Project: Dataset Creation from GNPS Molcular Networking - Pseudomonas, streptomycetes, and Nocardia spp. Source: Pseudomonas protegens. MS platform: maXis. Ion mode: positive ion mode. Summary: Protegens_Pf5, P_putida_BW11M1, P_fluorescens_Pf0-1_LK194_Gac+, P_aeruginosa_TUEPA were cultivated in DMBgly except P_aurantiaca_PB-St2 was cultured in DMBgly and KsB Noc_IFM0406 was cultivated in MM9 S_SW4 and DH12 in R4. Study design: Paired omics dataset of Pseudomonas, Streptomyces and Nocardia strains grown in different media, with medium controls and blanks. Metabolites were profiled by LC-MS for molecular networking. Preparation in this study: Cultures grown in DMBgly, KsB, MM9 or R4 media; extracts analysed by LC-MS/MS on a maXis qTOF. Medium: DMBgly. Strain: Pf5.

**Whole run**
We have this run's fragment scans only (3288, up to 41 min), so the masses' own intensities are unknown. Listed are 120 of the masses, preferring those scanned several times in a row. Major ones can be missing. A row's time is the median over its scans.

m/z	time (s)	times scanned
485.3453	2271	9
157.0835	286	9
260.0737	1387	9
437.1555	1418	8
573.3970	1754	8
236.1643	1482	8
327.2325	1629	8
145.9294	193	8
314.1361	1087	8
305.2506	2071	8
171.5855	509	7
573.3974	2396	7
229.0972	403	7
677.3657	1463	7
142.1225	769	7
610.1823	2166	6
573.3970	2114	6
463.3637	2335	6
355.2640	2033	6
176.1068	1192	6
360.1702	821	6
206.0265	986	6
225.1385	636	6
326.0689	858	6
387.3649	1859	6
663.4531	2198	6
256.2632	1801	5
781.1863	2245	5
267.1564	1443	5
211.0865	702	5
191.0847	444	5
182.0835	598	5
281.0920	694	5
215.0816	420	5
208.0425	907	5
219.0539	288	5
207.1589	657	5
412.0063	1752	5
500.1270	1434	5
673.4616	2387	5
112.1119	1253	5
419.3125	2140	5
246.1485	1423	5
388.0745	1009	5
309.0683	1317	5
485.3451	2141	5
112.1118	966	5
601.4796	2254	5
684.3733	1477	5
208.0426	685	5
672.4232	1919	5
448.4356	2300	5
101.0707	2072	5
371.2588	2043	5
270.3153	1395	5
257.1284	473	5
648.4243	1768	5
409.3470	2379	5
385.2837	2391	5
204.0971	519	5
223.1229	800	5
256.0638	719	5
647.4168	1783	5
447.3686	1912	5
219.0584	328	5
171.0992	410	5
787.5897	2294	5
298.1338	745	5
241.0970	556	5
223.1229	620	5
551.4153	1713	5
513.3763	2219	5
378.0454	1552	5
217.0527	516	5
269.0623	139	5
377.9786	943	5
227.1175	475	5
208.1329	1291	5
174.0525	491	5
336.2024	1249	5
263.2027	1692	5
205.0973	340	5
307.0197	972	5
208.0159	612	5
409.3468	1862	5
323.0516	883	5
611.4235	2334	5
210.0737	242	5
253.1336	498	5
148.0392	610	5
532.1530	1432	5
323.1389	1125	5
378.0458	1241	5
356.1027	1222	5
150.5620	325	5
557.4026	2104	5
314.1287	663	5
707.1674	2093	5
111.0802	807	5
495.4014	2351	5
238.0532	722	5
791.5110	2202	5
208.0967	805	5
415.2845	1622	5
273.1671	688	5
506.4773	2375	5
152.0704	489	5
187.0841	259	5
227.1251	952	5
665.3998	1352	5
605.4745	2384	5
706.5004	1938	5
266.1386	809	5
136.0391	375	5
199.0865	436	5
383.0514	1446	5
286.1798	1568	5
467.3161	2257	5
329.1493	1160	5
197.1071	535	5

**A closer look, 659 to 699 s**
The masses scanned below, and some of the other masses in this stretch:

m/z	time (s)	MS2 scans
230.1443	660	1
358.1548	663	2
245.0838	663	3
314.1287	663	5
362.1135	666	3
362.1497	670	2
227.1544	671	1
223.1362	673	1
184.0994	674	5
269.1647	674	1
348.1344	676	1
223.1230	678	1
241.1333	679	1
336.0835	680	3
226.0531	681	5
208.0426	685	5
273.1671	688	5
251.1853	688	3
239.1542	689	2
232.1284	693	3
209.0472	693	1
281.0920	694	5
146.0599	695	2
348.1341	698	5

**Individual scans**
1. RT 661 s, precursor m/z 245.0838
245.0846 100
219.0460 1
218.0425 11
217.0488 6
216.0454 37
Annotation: Ion C14H14ClN2+, likely [M+H]+ of C14H13ClN2; structure open. Confidence 0.99.
Ranked candidates for C14H13ClN2 [M+H]+: CCCc1nccc2c1[nH]c1ccc(Cl)cc12 (in silico), p=19%; 3-chloro-1-propyl-9H-pyrido[3,4-b]indole, CCCc1nc(Cl)cc2c1[nH]c1ccccc12, p=7%; something else, p=74%
Peaks: 216.0454 = C12H9ClN2+•; 245.0846 = C14H14ClN2+ precursor

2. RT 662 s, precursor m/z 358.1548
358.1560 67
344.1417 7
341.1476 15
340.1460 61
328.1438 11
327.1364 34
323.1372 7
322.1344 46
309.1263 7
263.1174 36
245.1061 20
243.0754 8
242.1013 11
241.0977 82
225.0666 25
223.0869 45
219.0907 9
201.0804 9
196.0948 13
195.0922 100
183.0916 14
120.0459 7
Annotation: Mass differences fit H2O to 340.1460, 2 H2O to 322.1344. Ranked ion formulas (unconfirmed): C22H20N3O2+, score 0.88. Top candidate: [M+H]+ of C22H19N3O2. Assuming C22H20N3O2+: assigned product ions: 340.1460 C22H18N3O+, 328.1438 C21H18N3O+, 322.1344 C22H16N3+, 263.1174 C17H15N2O+, 241.0977 C14H13N2O2+, 225.0666 C13H9N2O2+, 223.0869 C14H11N2O+, 195.0922 C13H11N2+, 183.0916 C12H11N2+. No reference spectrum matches.

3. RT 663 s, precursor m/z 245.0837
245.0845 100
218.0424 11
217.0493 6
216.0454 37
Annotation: Ion C14H14ClN2+, likely [M+H]+ of C14H13ClN2; structure open. Confidence 0.99.
Ranked candidates for C14H13ClN2 [M+H]+: CCCc1nccc2c1[nH]c1ccc(Cl)cc12 (in silico), p=19%; 3-chloro-1-propyl-9H-pyrido[3,4-b]indole, CCCc1nc(Cl)cc2c1[nH]c1ccccc12, p=7%; something else, p=74%
Peaks: 216.0454 = C12H9ClN2+•; 245.0845 = C14H14ClN2+ precursor

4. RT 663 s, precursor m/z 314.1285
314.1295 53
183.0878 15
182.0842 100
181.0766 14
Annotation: [M+H]+ of C20H15N3O; best candidate, uncertain: 3-(9H-pyrido[3,4-b]indol-1-ylmethyl)-1,3-dihydroindol-2-one, O=C1Nc2ccccc2C1Cc1nccc2c1[nH]c1ccccc12. Confidence 0.66.
Ranked candidates for C20H15N3O [M+H]+: 3-(9H-pyrido[3,4-b]indol-1-ylmethyl)-1,3-dihydroindol-2-one, O=C1Nc2ccccc2C1Cc1nccc2c1[nH]c1ccccc12, p=66%; something else, p=34%
Peaks: 181.0766 = C12H9N2+; 182.0842 = C12H10N2+•; 314.1295 = C20H16N3O+ precursor

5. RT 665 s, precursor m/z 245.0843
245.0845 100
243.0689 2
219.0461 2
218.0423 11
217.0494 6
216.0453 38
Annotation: Ion C14H14ClN2+, likely [M+H]+ of C14H13ClN2; structure open. Confidence 0.99.
Ranked candidates for C14H13ClN2 [M+H]+: CCCc1nccc2c1[nH]c1ccc(Cl)cc12 (in silico), p=19%; 3-chloro-1-propyl-9H-pyrido[3,4-b]indole, CCCc1nc(Cl)cc2c1[nH]c1ccccc12, p=7%; something else, p=74%
Peaks: 216.0453 = C12H9ClN2+•; 245.0845 = C14H14ClN2+ precursor

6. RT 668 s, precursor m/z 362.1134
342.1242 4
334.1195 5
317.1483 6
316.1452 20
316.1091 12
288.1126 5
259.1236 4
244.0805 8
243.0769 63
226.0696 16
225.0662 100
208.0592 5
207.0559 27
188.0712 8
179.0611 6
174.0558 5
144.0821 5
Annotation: Tentative composition C20H16N3O4+. Confidence 0.56.
Peaks: 174.0558 = C10H8NO2+; 179.0611 = C12H7N2+; 188.0712 = C11H10NO2+; 207.0559 = C13H7N2O+; 225.0662 = C13H9N2O2+; 243.0769 = C13H11N2O3+; 259.1236 = C18H15N2+; 288.1126 = C18H14N3O+ (loss of C2H2O3); 316.1091 = C19H14N3O2+ (loss of CH2O2); 334.1195 = C19H16N3O3+ (loss of CO)

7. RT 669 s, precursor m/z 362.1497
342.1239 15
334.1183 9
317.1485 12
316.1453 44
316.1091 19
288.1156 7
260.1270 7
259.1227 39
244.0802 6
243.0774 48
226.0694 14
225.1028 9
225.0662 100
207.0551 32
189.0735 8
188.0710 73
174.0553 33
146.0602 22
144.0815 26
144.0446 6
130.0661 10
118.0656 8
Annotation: Ion C21H20N3O3+, likely [M+H]+ of C21H19N3O3; structure open. A better scan would help confirm this. Confidence 0.92.
Ranked candidates for C21H19N3O3 [M+H]+: Indole-3-acetyl-L-tryptophan, O=C(Cc1c[nH]c2ccccc12)NC(Cc1c[nH]c2ccccc12)C(=O)O, p=15%; O=C(CNC(Cc1c[nH]c2ccccc12)C(=O)O)c1c[nH]c2ccccc12 (in silico), p=6%; something else, p=79%
Peaks: 118.0656 = C8H8N+; 130.0661 = C9H8N+; 144.0446 = C9H6NO+; 144.0815 = C10H10N+; 146.0602 = C9H8NO+; 174.0553 = C10H8NO2+; 188.0710 = C11H10NO2+; 207.0551 = C13H7N2O+; 225.0662 = C13H9N2O2+; 225.1028 = C14H13N2O+; 243.0774 = C13H11N2O3+; 259.1227 = C18H15N2+; 316.1091 = C19H14N3O2+ (loss of C2H6O); 316.1453 = C20H18N3O+ (loss of CH2O2); 334.1183 = C19H16N3O3+ (loss of C2H4)

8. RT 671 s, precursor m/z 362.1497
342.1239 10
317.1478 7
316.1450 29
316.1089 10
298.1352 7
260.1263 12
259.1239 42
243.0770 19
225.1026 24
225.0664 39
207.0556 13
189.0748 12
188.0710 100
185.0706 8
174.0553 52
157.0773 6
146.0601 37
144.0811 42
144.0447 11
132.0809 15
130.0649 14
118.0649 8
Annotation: Ion C21H20N3O3+, likely [M+H]+ of C21H19N3O3; structure open. Confidence 0.96.
Ranked candidates for C21H19N3O3 [M+H]+: Indole-3-acetyl-L-tryptophan, O=C(Cc1c[nH]c2ccccc12)NC(Cc1c[nH]c2ccccc12)C(=O)O, p=17%; O=C(CNC(Cc1c[nH]c2ccccc12)C(=O)O)c1c[nH]c2ccccc12 (in silico), p=6%; something else, p=77%
Peaks: 118.0649 = C8H8N+; 130.0649 = C9H8N+; 132.0809 = C9H10N+; 144.0447 = C9H6NO+; 144.0811 = C10H10N+; 146.0601 = C9H8NO+; 174.0553 = C10H8NO2+; 185.0706 = C11H9N2O+; 188.0710 = C11H10NO2+; 207.0556 = C13H7N2O+; 225.0664 = C13H9N2O2+; 225.1026 = C14H13N2O+; 243.0770 = C13H11N2O3+; 259.1239 = C18H15N2+; 298.1352 = C20H16N3+ (loss of CH2O2 + H2O); 316.1089 = C19H14N3O2+ (loss of C2H6O); 316.1450 = C20H18N3O+ (loss of CH2O2)

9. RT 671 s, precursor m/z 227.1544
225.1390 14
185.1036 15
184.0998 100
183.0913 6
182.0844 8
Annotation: [M+H]+ of C15H18N2; best candidate, uncertain: N-Isopropyl-N-phenyl-p-phenylenediamine, CC(C)Nc1ccc(Nc2ccccc2)cc1. Confidence 0.58.
Ranked candidates for C15H18N2 [M+H]+: N-Isopropyl-N-phenyl-p-phenylenediamine, CC(C)Nc1ccc(Nc2ccccc2)cc1, p=58%; something else, p=42%
Peaks: 183.0913 = C12H11N2+ (loss of C3H8); 184.0998 = C12H12N2+•

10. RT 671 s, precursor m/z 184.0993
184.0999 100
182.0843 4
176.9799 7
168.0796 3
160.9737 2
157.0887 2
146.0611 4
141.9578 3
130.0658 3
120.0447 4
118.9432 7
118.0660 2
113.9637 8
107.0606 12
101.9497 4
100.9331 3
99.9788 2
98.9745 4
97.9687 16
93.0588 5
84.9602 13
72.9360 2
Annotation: Mass differences fit HCN to 157.0887. By mass alone: 130.0658 C9H8N+, 118.0660 C8H8N+, 107.0606 C6H7N2+. No confident formula. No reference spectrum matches.

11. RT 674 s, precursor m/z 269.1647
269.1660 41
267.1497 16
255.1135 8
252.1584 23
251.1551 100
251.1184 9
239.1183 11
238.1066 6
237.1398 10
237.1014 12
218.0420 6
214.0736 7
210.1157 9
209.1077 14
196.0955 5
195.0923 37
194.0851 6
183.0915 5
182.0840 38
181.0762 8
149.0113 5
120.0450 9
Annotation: Ion C17H21N2O+, likely [M+H]+ of C17H20N2O; structure open. Confidence 0.81.
Peaks: 120.0450 = C7H6NO+; 181.0762 = C12H9N2+ (loss of C5H12O); 182.0840 = C12H10N2+•; 183.0915 = C12H11N2+ (loss of C5H10O); 195.0923 = C13H11N2+ (loss of C4H10O); 209.1077 = C14H13N2+ (loss of C3H8O); 237.1398 = C16H17N2+ (loss of CH4O); 239.1183 = C15H15N2O+ (loss of C2H6); 251.1551 = C17H19N2+ (loss of H2O); 269.1660 = C17H21N2O+ precursor

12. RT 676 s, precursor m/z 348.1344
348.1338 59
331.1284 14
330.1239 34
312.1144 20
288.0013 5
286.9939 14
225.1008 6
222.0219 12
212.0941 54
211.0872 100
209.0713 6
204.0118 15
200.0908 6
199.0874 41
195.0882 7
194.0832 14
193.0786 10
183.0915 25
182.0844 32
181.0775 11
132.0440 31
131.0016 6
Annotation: Mass differences fit H2O to 330.1239, 2 H2O to 312.1144. Ranked ion formulas (unconfirmed): C17H19FN3O4+, score 0.76. Top candidate: [M+H]+ of C17H18FN3O4. Assuming C17H19FN3O4+: fragment formulas: 312.1144 C17H15FN3O2+, 209.0713 C13H9N2O+, 194.0832 C7H13FNO4+, 183.0915 C12H11N2+, 181.0775 C9H10FN2O+, 132.0440 C8H6NO+. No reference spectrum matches.

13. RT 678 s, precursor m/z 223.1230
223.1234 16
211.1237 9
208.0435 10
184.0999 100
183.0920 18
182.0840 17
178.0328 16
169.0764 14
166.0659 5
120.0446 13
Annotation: Tentative composition C15H15N2+. This ion alone may not settle the call. Confidence 0.77.
Peaks: 166.0659 = C12H8N+ (loss of C3H7N); 169.0764 = C11H9N2+ (loss of C4H6); 182.0840 = C12H10N2+•; 183.0920 = C12H11N2+ (loss of C3H4); 184.0999 = C12H12N2+•; 223.1234 = C15H15N2+ precursor

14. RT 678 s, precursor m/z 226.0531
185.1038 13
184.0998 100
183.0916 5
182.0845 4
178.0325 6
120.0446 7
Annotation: Ion formula C10H12NO3S+; adduct and structure open. A better scan would help confirm this. Much of the strong signal is not assigned to this ion.

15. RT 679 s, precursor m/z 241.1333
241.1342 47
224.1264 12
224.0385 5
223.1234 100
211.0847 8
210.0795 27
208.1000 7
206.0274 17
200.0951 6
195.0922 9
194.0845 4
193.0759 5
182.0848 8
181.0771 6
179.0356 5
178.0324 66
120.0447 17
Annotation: Ion C15H17N2O+, likely [M+H]+ of C15H16N2O; structure open.

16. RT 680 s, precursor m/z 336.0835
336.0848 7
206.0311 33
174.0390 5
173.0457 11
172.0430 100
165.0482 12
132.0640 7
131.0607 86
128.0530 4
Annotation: Tentative composition C15H18N3O2S2+. Confidence 0.53.
Peaks: 128.0530 = C6H10NS+; 131.0607 = C8H7N2+; 165.0482 = C8H9N2S+; 172.0430 = C7H10NO2S+; 206.0311 = C7H12NO2S2+; 336.0848 = C15H18N3O2S2+ precursor

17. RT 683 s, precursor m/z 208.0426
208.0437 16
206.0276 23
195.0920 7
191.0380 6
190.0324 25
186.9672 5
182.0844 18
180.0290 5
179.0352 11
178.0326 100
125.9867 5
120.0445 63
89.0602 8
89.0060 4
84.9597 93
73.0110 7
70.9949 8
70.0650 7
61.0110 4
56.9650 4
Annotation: Ion C10H10NO2S+, likely [M+H]+ of C10H9NO2S; structure open. Confidence 0.98.
Peaks: 61.0110 = C2H5S+; 70.9949 = C3H3S+; 73.0110 = C3H5S+; 89.0060 = C3H5OS+; 120.0445 = C7H6NO+ (loss of C3H4OS); 178.0326 = C9H8NOS+ (loss of CH2O); 190.0324 = C10H8NOS+ (loss of H2O); 208.0437 = C10H10NO2S+ precursor

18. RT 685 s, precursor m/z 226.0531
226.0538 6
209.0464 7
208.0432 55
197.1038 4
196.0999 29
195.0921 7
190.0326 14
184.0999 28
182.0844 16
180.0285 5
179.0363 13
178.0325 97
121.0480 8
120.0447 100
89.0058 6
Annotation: Ion C10H12NO3S+, likely [M+H]+ of C10H11NO3S; structure open. Confidence 0.91.
Ranked candidates for C10H11NO3S [M+H]+: OCC1N=C(c2ccccc2O)SC1O (in silico), p=5%; Oc1ccccc1C1=NC(C(O)O)CS1 (in silico), p=4%; OCC1(O)CSC(c2ccccc2O)=N1 (in silico), p=3%; something else, p=88%
Peaks: 89.0058 = C3H5OS+; 120.0447 = C7H6NO+; 178.0325 = C9H8NOS+ (loss of CH4O2); 190.0326 = C10H8NOS+ (loss of 2 H2O); 208.0432 = C10H10NO2S+ (loss of H2O); 226.0538 = C10H12NO3S+ precursor

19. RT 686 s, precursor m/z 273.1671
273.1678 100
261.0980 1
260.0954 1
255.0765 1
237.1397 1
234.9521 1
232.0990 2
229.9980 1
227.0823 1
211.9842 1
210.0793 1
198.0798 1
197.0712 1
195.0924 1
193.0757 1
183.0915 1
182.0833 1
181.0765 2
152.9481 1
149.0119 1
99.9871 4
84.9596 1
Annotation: Ion formula C12H26NaO5+; adduct and structure open. This ion alone may not settle the call.

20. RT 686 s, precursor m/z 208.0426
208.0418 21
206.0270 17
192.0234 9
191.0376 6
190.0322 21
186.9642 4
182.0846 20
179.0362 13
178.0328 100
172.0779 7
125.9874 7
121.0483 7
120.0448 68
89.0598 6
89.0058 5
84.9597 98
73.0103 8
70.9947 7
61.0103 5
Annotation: Appears at about the same time as scan 18, and the two masses fit one molecule, C10H11NO3S, as [M+H]+ there and [M+H-H2O]+ here. That would make the ion C10H10NO2S+.
Peaks: 61.0103 = C2H5S+; 70.9947 = C3H3S+; 73.0103 = C3H5S+; 89.0058 = C3H5OS+; 120.0448 = C7H6NO+ (loss of C3H4OS); 178.0328 = C9H8NOS+ (loss of CH2O); 190.0322 = C10H8NOS+ (loss of H2O); 208.0418 = C10H10NO2S+ precursor

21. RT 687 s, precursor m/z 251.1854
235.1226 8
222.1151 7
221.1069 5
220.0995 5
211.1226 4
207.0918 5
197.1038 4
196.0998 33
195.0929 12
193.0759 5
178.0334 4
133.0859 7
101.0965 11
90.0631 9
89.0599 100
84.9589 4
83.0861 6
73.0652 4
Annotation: Ion C12H27O5+, likely [M+H]+ of C12H26O5; structure open. Confidence 0.99.
Peaks: 73.0652 = C4H9O+; 83.0861 = C6H11+; 89.0599 = C4H9O2+; 101.0965 = C6H13O+; 133.0859 = C6H13O3+

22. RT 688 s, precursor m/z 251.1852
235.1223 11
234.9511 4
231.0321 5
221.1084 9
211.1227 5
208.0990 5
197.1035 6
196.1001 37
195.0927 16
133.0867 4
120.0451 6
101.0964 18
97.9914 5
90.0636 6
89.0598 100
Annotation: Ion C12H27O5+, likely [M+H]+ of C12H26O5; structure open. Confidence 0.99.
Peaks: 89.0598 = C4H9O2+; 101.0964 = C6H13O+; 133.0867 = C6H13O3+

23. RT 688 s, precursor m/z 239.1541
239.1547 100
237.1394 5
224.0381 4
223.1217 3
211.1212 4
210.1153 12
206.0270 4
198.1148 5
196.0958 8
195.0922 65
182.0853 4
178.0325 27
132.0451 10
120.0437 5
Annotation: Tentative composition C16H19N2+. Confidence 0.84.
Peaks: 195.0922 = C13H11N2+ (loss of C3H8); 210.1153 = C14H14N2+•; 239.1547 = C16H19N2+ precursor

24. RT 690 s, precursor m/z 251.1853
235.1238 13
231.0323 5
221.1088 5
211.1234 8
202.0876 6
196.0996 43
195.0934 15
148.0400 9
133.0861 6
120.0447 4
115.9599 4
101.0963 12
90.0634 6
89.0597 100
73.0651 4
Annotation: Ion C12H27O5+, likely [M+H]+ of C12H26O5; structure open. Confidence 0.98.
Peaks: 73.0651 = C4H9O+; 89.0597 = C4H9O2+; 101.0963 = C6H13O+; 133.0861 = C6H13O3+

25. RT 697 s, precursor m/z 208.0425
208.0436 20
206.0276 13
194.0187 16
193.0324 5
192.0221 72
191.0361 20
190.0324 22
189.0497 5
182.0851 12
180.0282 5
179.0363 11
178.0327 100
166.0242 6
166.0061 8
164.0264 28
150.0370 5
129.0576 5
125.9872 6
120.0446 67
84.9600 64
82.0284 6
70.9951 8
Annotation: This mass peaks at the same time as that of scan 18, and together they fit one molecule, C10H11NO3S, as [M+H]+ there and [M+H-H2O]+ here. That would make the ion C10H10NO2S+.

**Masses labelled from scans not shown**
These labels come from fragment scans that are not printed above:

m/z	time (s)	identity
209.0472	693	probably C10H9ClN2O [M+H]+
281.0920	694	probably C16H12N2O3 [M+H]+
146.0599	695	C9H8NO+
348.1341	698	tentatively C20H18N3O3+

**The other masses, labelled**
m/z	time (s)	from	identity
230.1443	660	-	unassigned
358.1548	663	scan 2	unassigned
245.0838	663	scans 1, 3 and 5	probably C14H13ClN2 [M+H]+
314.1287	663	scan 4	tentatively 3-(9H-pyrido[3,4-b]indol-1-ylmethyl)-1,3-dihydroindol-2-one, C20H15N3O [M+H]+
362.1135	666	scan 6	tentatively C20H16N3O4+
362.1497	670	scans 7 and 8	probably C21H19N3O3 [M+H]+
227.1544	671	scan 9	tentatively N-Isopropyl-N-phenyl-p-phenylenediamine, C15H18N2 [M+H]+, usually a lab contaminant
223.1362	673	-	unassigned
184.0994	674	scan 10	unassigned
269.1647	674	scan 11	probably C17H20N2O [M+H]+
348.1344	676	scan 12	unassigned
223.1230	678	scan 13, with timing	probably [M+H-H2O]+ of the molecule that gives 241.1333 (C15H16N2O)
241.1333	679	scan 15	probably C15H16N2O [M+H]+
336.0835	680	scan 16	tentatively C15H18N3O2S2+
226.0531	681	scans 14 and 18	probably C10H11NO3S [M+H]+
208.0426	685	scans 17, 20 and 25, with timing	probably [M+H-H2O]+ of the molecule that gives 226.0531 (C10H11NO3S)
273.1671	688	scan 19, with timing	probably [M+Na]+ of the molecule that gives 251.1853 (C12H26O5)
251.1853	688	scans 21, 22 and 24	probably C12H26O5 [M+H]+
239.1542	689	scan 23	tentatively C16H19N2+
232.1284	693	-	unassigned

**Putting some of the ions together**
- At 679 s, 2 masses probably come from one molecule, C15H16N2O: 241.1333 [M+H]+ and 223.1230 [M+H-H2O]+.
- At 681 s, 2 masses probably come from one molecule, C10H11NO3S: 226.0531 [M+H]+ and 208.0426 [M+H-H2O]+.
- At 688 s, 2 masses probably come from one molecule, C12H26O5: 251.1853 [M+H]+ and 273.1671 [M+Na]+.